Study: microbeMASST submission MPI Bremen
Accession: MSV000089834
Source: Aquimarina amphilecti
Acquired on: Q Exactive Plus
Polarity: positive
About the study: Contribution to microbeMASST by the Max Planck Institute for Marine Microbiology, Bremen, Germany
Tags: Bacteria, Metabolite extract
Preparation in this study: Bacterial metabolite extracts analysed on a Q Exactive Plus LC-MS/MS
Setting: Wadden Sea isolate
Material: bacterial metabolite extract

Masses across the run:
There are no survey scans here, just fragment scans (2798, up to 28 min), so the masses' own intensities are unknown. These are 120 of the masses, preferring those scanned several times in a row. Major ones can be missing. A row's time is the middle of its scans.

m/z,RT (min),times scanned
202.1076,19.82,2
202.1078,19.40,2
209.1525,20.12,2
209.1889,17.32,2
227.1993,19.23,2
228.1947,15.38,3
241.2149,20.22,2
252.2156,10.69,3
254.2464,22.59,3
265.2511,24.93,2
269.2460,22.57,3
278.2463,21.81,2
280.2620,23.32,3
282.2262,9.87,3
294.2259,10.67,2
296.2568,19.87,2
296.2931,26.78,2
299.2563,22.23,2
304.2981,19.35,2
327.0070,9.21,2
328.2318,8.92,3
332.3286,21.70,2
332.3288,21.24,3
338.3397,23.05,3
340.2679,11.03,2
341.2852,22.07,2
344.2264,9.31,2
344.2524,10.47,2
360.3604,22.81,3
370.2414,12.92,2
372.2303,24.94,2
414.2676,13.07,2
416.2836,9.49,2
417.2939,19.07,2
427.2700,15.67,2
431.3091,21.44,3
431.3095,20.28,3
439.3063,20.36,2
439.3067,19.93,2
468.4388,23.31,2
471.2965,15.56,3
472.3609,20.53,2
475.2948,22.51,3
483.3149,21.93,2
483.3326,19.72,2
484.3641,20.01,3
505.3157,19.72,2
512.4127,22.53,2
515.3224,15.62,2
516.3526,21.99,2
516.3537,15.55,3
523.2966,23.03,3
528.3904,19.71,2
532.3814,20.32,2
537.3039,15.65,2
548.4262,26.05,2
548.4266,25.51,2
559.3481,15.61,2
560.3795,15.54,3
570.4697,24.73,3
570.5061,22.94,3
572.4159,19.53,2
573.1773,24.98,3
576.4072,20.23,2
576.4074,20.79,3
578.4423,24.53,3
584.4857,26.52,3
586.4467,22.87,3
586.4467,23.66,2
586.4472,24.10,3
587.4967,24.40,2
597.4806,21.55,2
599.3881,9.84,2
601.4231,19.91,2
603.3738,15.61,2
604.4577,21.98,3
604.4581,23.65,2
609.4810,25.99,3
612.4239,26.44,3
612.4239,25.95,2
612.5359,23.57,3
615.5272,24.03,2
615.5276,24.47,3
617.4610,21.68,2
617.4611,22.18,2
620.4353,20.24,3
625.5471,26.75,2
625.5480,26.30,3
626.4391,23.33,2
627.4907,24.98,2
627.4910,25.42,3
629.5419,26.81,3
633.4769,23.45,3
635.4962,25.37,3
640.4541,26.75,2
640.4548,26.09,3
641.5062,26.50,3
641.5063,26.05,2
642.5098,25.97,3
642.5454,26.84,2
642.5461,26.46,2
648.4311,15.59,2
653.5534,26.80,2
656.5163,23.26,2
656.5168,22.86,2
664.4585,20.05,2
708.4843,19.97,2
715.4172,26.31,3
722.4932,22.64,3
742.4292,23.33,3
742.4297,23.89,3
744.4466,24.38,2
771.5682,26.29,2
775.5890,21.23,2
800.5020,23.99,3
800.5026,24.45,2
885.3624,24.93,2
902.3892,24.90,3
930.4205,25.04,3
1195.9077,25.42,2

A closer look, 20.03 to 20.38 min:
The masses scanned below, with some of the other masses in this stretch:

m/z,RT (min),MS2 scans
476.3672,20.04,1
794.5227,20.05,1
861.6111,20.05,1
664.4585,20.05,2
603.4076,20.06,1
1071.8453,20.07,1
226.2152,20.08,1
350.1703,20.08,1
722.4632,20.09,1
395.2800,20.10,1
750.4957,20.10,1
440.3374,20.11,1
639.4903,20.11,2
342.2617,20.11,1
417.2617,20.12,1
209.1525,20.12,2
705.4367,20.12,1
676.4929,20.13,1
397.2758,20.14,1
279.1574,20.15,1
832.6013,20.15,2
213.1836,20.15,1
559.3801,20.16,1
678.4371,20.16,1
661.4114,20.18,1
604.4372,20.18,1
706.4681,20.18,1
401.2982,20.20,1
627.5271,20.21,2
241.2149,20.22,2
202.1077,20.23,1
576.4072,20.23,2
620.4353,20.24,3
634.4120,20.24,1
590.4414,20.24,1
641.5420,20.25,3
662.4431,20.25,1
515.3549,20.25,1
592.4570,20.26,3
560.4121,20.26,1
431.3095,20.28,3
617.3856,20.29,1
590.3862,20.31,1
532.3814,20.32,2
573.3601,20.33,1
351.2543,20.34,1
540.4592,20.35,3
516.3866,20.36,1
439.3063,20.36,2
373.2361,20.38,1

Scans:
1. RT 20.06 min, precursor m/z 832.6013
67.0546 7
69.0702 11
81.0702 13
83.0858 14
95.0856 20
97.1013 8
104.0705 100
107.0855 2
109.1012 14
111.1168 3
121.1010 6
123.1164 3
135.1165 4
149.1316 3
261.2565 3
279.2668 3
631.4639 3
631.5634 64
Low-mass fragments fit 109.1012 C8H13+, 104.0705 C4H10NO2+, 95.0856 C7H11+, 83.0858 C6H11+, 81.0702 C6H9+. No confident formula. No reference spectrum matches.

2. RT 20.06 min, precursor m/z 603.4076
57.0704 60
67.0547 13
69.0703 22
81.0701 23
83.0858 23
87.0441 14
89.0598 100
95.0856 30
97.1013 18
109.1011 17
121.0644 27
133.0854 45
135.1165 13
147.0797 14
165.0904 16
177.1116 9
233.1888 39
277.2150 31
Fragment formulas: 89.0598 C4H9O2+, 57.0704 C4H9+. Ion C32H59O10+, likely [M+H]+ of C32H58O10; structure open.
Possible structures for C32H58O10 [M+H]+ (probability): 0.28 Igepal CA, CC(C)(C)CC(C)(C)c1ccc(OCCOCCOCCOCCOCCOCCOCCOCCOCCO)cc1 | 0.10 CCCCCCCCc1ccc(OCCOCCOCCOCCOCCOCCOCCOCCOCCO)cc1 | 0.62 not listed

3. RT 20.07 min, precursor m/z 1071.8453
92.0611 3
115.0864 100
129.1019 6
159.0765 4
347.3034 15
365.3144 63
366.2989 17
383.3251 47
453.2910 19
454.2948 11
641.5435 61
Low-mass fragments fit 129.1019 C6H13N2O+, 115.0864 C5H11N2O+. No confident formula. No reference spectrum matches.

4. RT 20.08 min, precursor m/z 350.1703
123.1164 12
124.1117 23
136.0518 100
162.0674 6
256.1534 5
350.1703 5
Low-mass fragments fit 124.1117 C8H14N+, 123.1164 C9H15+. Tentative formulas, best first: C15H29NO6P+ 0.11. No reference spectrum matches.

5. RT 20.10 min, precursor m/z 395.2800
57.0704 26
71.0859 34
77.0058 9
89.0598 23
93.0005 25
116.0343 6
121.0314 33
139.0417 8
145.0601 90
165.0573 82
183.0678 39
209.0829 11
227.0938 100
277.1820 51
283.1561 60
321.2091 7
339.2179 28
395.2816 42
Losses from the precursor: C4H8 to 339.2179. Low-mass fragments fit 145.0601 C5H9N2O3+, 116.0343 C4H6NO3+, 89.0598 C4H9O2+, 71.0859 C5H11+, 57.0704 C4H9+. No confident formula. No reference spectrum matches.

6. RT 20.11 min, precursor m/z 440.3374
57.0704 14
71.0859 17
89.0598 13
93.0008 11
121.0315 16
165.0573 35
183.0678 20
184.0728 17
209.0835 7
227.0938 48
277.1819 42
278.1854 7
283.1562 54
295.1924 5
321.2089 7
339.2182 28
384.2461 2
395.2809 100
Losses from the precursor: C2H7N to 395.2809. Low-mass fragments fit 89.0598 C4H9O2+, 71.0859 C5H11+, 57.0704 C4H9+. No confident formula. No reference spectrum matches.

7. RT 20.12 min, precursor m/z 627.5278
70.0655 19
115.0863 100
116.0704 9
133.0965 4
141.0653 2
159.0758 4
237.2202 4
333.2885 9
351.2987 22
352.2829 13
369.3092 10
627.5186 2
Ion C36H71N2O6+, likely [M+H]+ of C36H70N2O6; structure open.

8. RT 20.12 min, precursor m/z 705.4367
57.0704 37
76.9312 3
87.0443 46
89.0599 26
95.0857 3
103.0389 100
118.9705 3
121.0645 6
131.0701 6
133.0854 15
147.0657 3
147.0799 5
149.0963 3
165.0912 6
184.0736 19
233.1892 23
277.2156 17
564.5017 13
Assigned ions: 103.0389 C4H7O3+, 87.0443 C4H7O2+, 57.0704 C4H9+. Ion C36H65O13+, likely [M+H]+ of C36H64O13; structure open.
Possible structures for C36H64O13 [M+H]+ (probability): 0.49 CC(C)(C)CC(C)(C)c1ccc(OCCOCCOCCOCCOCCOCCOCCOCCOCCOCCOCC(=O)O)cc1 | 0.21 CCCCCCCCc1ccc(OCCOCCOCCOCCOCCOCCOCCOCCOCCOCCOCC(=O)O)cc1 | 0.30 not listed

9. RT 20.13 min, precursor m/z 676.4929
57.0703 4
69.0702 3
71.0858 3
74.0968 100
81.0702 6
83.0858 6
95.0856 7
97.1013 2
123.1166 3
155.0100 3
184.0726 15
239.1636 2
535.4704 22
Low-mass fragments fit 95.0856 C7H11+, 83.0858 C6H11+, 81.0702 C6H9+, 74.0968 C4H12N+. Tentative formulas, best first: C34H71NNaO10+ 0.09. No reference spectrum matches.

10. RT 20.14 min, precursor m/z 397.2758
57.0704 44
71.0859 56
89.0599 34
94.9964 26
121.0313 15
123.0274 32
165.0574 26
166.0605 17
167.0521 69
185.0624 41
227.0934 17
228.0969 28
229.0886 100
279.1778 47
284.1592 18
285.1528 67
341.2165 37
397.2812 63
Low-mass fragments fit 89.0599 C4H9O2+, 71.0859 C5H11+. No confident formula. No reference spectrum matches.

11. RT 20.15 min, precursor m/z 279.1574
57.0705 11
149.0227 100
Assigned product ions: 149.0227 C8H5O3+, 57.0705 C4H9+. Ion C16H23O4+, likely [M+H]+ of C16H22O4; structure open.

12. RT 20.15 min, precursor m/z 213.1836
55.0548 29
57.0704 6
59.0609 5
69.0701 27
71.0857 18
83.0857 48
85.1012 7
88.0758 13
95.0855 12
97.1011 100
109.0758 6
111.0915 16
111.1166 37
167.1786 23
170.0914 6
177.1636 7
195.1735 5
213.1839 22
The ion is C13H25O2+.

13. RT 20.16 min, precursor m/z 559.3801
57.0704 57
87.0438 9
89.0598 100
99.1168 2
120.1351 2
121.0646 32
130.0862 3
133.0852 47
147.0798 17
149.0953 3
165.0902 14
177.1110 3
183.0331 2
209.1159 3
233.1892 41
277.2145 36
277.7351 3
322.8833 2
Likely Anapoe-X-114, CC(C)(C)CC(C)(C)c1ccc(OCCOCCOCCOCCOCCOCCOCCOCCO)cc1 (C30H54O9, [M+H]+). Class: Benzene and substituted derivatives.
Possible structures for C30H54O9 [M+H]+ (probability): 0.70 Anapoe-X-114, CC(C)(C)CC(C)(C)c1ccc(OCCOCCOCCOCCOCCOCCOCCOCCO)cc1 | 0.30 not listed

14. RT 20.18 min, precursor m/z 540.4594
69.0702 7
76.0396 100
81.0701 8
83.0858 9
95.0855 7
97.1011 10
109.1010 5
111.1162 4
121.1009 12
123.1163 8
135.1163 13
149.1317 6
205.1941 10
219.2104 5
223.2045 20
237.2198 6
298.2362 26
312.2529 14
Fragment formulas: 298.2362 C17H32NO3+, 223.2045 C15H27O+, 76.0396 C2H6NO2+. The ion is C32H62NO5+.

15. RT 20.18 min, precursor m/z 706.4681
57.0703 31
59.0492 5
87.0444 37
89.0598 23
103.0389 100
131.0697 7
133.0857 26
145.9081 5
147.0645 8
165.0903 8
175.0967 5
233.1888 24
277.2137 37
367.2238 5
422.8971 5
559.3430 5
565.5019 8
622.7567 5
Ion C36H68NO12+, likely [M+NH4]+ of C36H64O12; structure open.

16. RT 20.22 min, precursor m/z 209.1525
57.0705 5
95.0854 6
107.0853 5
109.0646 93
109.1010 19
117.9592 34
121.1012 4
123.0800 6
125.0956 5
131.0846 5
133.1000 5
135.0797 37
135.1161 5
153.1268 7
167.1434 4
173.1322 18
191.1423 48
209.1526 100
The ion is C13H21O2+.

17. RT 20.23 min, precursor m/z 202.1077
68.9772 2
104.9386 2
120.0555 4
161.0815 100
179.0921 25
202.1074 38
Fragments: 161.0815 C8H9N4+, 120.0555 C6H6N3+. The ion is C10H12N5+.

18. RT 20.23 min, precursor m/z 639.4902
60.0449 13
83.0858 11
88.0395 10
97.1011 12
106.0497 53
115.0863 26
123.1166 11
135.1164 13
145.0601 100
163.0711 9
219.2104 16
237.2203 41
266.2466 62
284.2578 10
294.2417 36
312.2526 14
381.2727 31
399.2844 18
Ion C36H67N2O7+, likely [M+H]+ of C36H66N2O7; structure open.

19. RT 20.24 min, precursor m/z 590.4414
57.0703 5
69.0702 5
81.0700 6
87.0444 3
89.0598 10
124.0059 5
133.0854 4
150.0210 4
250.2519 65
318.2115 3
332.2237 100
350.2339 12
[M+H]+ of C32H63NO6S; a weak lead is CC(C)CCCCCCCCCC=CC(O)C(CS(=O)(=O)O)NC(=O)C(O)CCCCCCCCCCC(C)C or something close to it. Class: Fatty Acyls.
Possible structures (probability): 0.33 CC(C)CCCCCCCCCC=CC(O)C(CS(=O)(=O)O)NC(=O)C(O)CCCCCCCCCCC(C)C as [M+H]+ | 0.10 CCCCCCCCCCCCC=CC(O)C(CS(=O)(=O)O)NC(=O)C(O)CCCCCCCCCCCCC as [M+H]+ | 0.03 RIF-1, CC(C)CCCCCCCCCCC(O)C(=O)NC(CS(=O)(=O)O)C(O)CC(O)CCCCCCCCCC(C)C as [M+H-H2O]+ | 0.54 not listed

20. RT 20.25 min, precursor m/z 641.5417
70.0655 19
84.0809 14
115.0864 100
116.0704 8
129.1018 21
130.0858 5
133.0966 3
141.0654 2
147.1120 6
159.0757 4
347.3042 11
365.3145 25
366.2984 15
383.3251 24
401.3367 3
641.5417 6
Ion C37H73N2O6+, likely [M+H]+ of C37H72N2O6; structure open. Class: Carboxylic acids and derivatives.
Possible structures for C37H72N2O6 [M+H]+ (probability): 0.12 CC(C)CCCCCCCCCCCC(CC(=O)NC(CCCN)C(=O)O)OC(=O)CC(O)CCCCCCCCCC(C)C (in silico) | 0.04 CC(C)CCCCCCCCCCCC(O)CC(=O)NC(CCCN)C(=O)OC(CCCCCCCCCC(C)C)CC(=O)O (in silico) | 0.84 not listed

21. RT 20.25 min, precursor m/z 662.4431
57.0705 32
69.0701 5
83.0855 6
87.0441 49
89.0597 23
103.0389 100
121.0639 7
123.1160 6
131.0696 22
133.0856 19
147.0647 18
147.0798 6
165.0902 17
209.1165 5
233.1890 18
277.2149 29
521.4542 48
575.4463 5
Ion C34H64NO11+, likely [M+NH4]+ of C34H60O11; structure open.

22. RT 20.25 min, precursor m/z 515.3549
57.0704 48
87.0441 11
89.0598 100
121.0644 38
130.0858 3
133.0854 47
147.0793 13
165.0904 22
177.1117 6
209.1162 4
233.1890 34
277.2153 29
Likely CC(C)(C)CC(C)(C)c1ccc(OCCOCCOCCOCCOCCOCCOCCO)cc1 (C28H50O8, [M+H]+). Class: Benzene and substituted derivatives.
Possible structures for C28H50O8 [M+H]+ (probability): 0.72 CC(C)(C)CC(C)(C)c1ccc(OCCOCCOCCOCCOCCOCCOCCO)cc1 | 0.28 not listed

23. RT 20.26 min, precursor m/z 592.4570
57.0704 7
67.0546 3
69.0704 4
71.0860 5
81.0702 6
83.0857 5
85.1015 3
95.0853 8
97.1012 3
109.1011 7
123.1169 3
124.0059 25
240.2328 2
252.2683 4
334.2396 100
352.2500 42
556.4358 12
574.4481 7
Fragments: 352.2500 C17H38NO4S+, 334.2396 C17H36NO3S+, 124.0059 C2H6NO3S+, 95.0853 C7H11+. Ion C32H66NO6S+, likely [M+H]+ of C32H65NO6S; structure open. Class: Fatty Acyls.
Possible structures for C32H65NO6S [M+H]+ (probability): 0.23 CC(C)CCCCCCCCCCCC(O)C(CS(=O)(=O)O)NC(=O)C(O)CCCCCCCCCCC(C)C | 0.03 CCCCCCCCCCCCCCC(O)C(CS(=O)(=O)O)NC(=O)C(O)CCCCCCCCCCCCC | 0.74 not listed

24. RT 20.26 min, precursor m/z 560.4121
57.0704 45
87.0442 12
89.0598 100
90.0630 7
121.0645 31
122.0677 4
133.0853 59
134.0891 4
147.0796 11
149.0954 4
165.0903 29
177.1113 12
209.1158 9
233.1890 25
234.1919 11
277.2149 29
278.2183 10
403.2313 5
Tentatively CCOCCOCCOCCOCCOCCOCCOCCOc1ccc(C(C)(C)CC(C)(C)C)cc1 (C30H54O8, [M+NH4]+). Class: Benzene and substituted derivatives.
Possible structures for C30H54O8 [M+NH4]+ (probability): 0.55 CCOCCOCCOCCOCCOCCOCCOCCOc1ccc(C(C)(C)CC(C)(C)C)cc1 | 0.45 not listed

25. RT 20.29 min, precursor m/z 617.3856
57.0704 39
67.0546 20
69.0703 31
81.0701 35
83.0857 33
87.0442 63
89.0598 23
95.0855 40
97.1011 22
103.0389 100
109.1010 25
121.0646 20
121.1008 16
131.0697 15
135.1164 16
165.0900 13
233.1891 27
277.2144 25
Ion C32H57O11+, likely [M+H]+ of C32H56O11; structure open.
Possible structures for C32H56O11 [M+H]+ (probability): 0.17 CCCCCCCCc1ccccc1OCCOCCOCCOCCOCCOCCOCCOCCOCC(=O)O | 0.15 CC(C)(C)CC(C)(C)c1ccc(OCCOCCOCCOCCOCCOCCOCCOCCOCC(=O)O)cc1 (in silico) | 0.10 CCCCCCCCc1ccc(OCCOCCOCCOCCOCCOCCOCCOCCOCC(=O)O)cc1 | 0.58 not listed

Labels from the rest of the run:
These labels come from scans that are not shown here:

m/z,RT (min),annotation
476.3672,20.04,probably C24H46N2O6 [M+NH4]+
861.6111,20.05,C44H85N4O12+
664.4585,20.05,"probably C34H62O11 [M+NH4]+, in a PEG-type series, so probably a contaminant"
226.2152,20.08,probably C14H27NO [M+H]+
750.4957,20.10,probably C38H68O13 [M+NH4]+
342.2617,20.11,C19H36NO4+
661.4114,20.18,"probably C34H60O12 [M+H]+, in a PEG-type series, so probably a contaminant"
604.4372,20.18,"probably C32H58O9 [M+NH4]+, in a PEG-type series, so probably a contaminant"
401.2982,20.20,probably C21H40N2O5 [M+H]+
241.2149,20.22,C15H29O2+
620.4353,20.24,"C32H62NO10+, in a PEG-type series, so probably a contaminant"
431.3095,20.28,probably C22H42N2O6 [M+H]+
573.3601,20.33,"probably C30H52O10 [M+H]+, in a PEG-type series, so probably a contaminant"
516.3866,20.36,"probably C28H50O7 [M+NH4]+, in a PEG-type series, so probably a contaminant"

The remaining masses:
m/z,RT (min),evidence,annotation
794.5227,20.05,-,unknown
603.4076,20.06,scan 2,"probably C32H58O10 [M+H]+, in a PEG-type series, so probably a contaminant"
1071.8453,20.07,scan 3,unknown
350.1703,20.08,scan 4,unknown
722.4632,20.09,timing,"probably [M+NH4]+ of the molecule that gives 705.4367 (C36H64O13), in a PEG-type series, so probably a contaminant"
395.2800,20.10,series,"likely a PEG-type polymer or detergent, in a series with steps of C2H4O"
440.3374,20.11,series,"likely a PEG-type polymer or detergent, in a series with steps of C2H4O"
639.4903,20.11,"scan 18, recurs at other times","probably C36H66N2O7 [M+H]+ (perhaps background, or a peak's tail)"
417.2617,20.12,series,"likely a PEG-type polymer or detergent, in a series with steps of C2H4O"
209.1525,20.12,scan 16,C13H21O2+
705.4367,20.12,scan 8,"probably C36H64O13 [M+H]+, in a PEG-type series, so probably a contaminant"
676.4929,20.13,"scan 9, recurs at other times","unknown (perhaps background, or a peak's tail)"
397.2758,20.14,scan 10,unknown
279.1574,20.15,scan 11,probably C16H22O4 [M+H]+
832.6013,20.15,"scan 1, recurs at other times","unknown (perhaps background, or a peak's tail)"
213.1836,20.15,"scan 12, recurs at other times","C13H25O2+ (perhaps background, or a peak's tail)"
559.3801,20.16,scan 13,"likely Anapoe-X-114, C30H54O9 [M+H]+, usually a lab contaminant"
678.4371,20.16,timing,"probably [M+NH4]+ of the molecule that gives 661.4114 (C34H60O12), in a PEG-type series, so probably a contaminant"
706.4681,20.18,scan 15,probably C36H64O12 [M+NH4]+
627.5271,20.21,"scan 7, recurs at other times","probably C36H70N2O6 [M+H]+ (perhaps background, or a peak's tail)"
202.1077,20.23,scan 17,C10H12N5+
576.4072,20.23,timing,"probably [M+NH4]+ of the molecule that gives 559.3801 (likely Anapoe-X-114), usually a lab contaminant"
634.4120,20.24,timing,"probably [M+NH4]+ of the molecule that gives 617.3856 (C32H56O11), in a PEG-type series, so probably a contaminant"
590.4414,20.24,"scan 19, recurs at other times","tentatively CC(C)CCCCCCCCCC=CC(O)C(CS(=O)(=O)O)NC(=O)C(O)CCCCCCCCCCC(C)C or an isomer, C32H63NO6S [M+H]+ (perhaps background, or a peak's tail)"
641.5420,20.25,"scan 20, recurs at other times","probably C37H72N2O6 [M+H]+ (perhaps background, or a peak's tail)"
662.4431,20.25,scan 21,probably C34H60O11 [M+NH4]+
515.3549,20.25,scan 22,"likely CC(C)(C)CC(C)(C)c1ccc(OCCOCCOCCOCCOCCOCCOCCO)cc1, C28H50O8 [M+H]+, usually a lab contaminant"
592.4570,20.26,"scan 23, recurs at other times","probably C32H65NO6S [M+H]+ (perhaps background, or a peak's tail)"
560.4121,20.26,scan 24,"tentatively CCOCCOCCOCCOCCOCCOCCOCCOc1ccc(C(C)(C)CC(C)(C)C)cc1, C30H54O8 [M+NH4]+, usually a lab contaminant"
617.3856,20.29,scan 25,"probably C32H56O11 [M+H]+, in a PEG-type series, so probably a contaminant"
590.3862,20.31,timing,"probably [M+NH4]+ of the molecule that gives 573.3601 (C30H52O10), in a PEG-type series, so probably a contaminant"
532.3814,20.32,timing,"probably [M+NH4]+ of the molecule that gives 515.3549 (C28H50O8), usually a lab contaminant"
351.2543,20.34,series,"likely a PEG-type polymer or detergent, in a series with steps of C2H4O"
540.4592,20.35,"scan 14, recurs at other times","C32H62NO5+ (perhaps background, or a peak's tail)"
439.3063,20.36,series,"likely a PEG-type polymer or detergent, in a series with steps of C2H4O"
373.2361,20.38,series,"likely a PEG-type polymer or detergent, in a series with steps of C2H4O"

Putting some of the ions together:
- At 20.12 min, 2 masses probably come from one molecule, C36H64O13, in a PEG-type series, so probably a contaminant: 705.4367 [M+H]+ and 722.4632 [M+NH4]+.
- At 20.16 min, 2 masses probably come from one molecule, likely Anapoe-X-114 (C30H54O9), usually a lab contaminant: 559.3801 [M+H]+ and 576.4072 [M+NH4]+.
- At 20.18 min, 2 masses probably come from one molecule, C34H60O12, in a PEG-type series, so probably a contaminant: 661.4114 [M+H]+ and 678.4371 [M+NH4]+.
- At 20.25 min, 2 masses probably come from one molecule, likely CC(C)(C)CC(C)(C)c1ccc(OCCOCCOCCOCCOCCOCCOCCO)cc1 (C28H50O8), usually a lab contaminant: 515.3549 [M+H]+ and 532.3814 [M+NH4]+.
- At 20.29 min, 2 masses probably come from one molecule, C32H56O11, in a PEG-type series, so probably a contaminant: 617.3856 [M+H]+ and 634.4120 [M+NH4]+.
- At 20.33 min, 2 masses probably come from one molecule, C30H52O10, in a PEG-type series, so probably a contaminant: 573.3601 [M+H]+ and 590.3862 [M+NH4]+.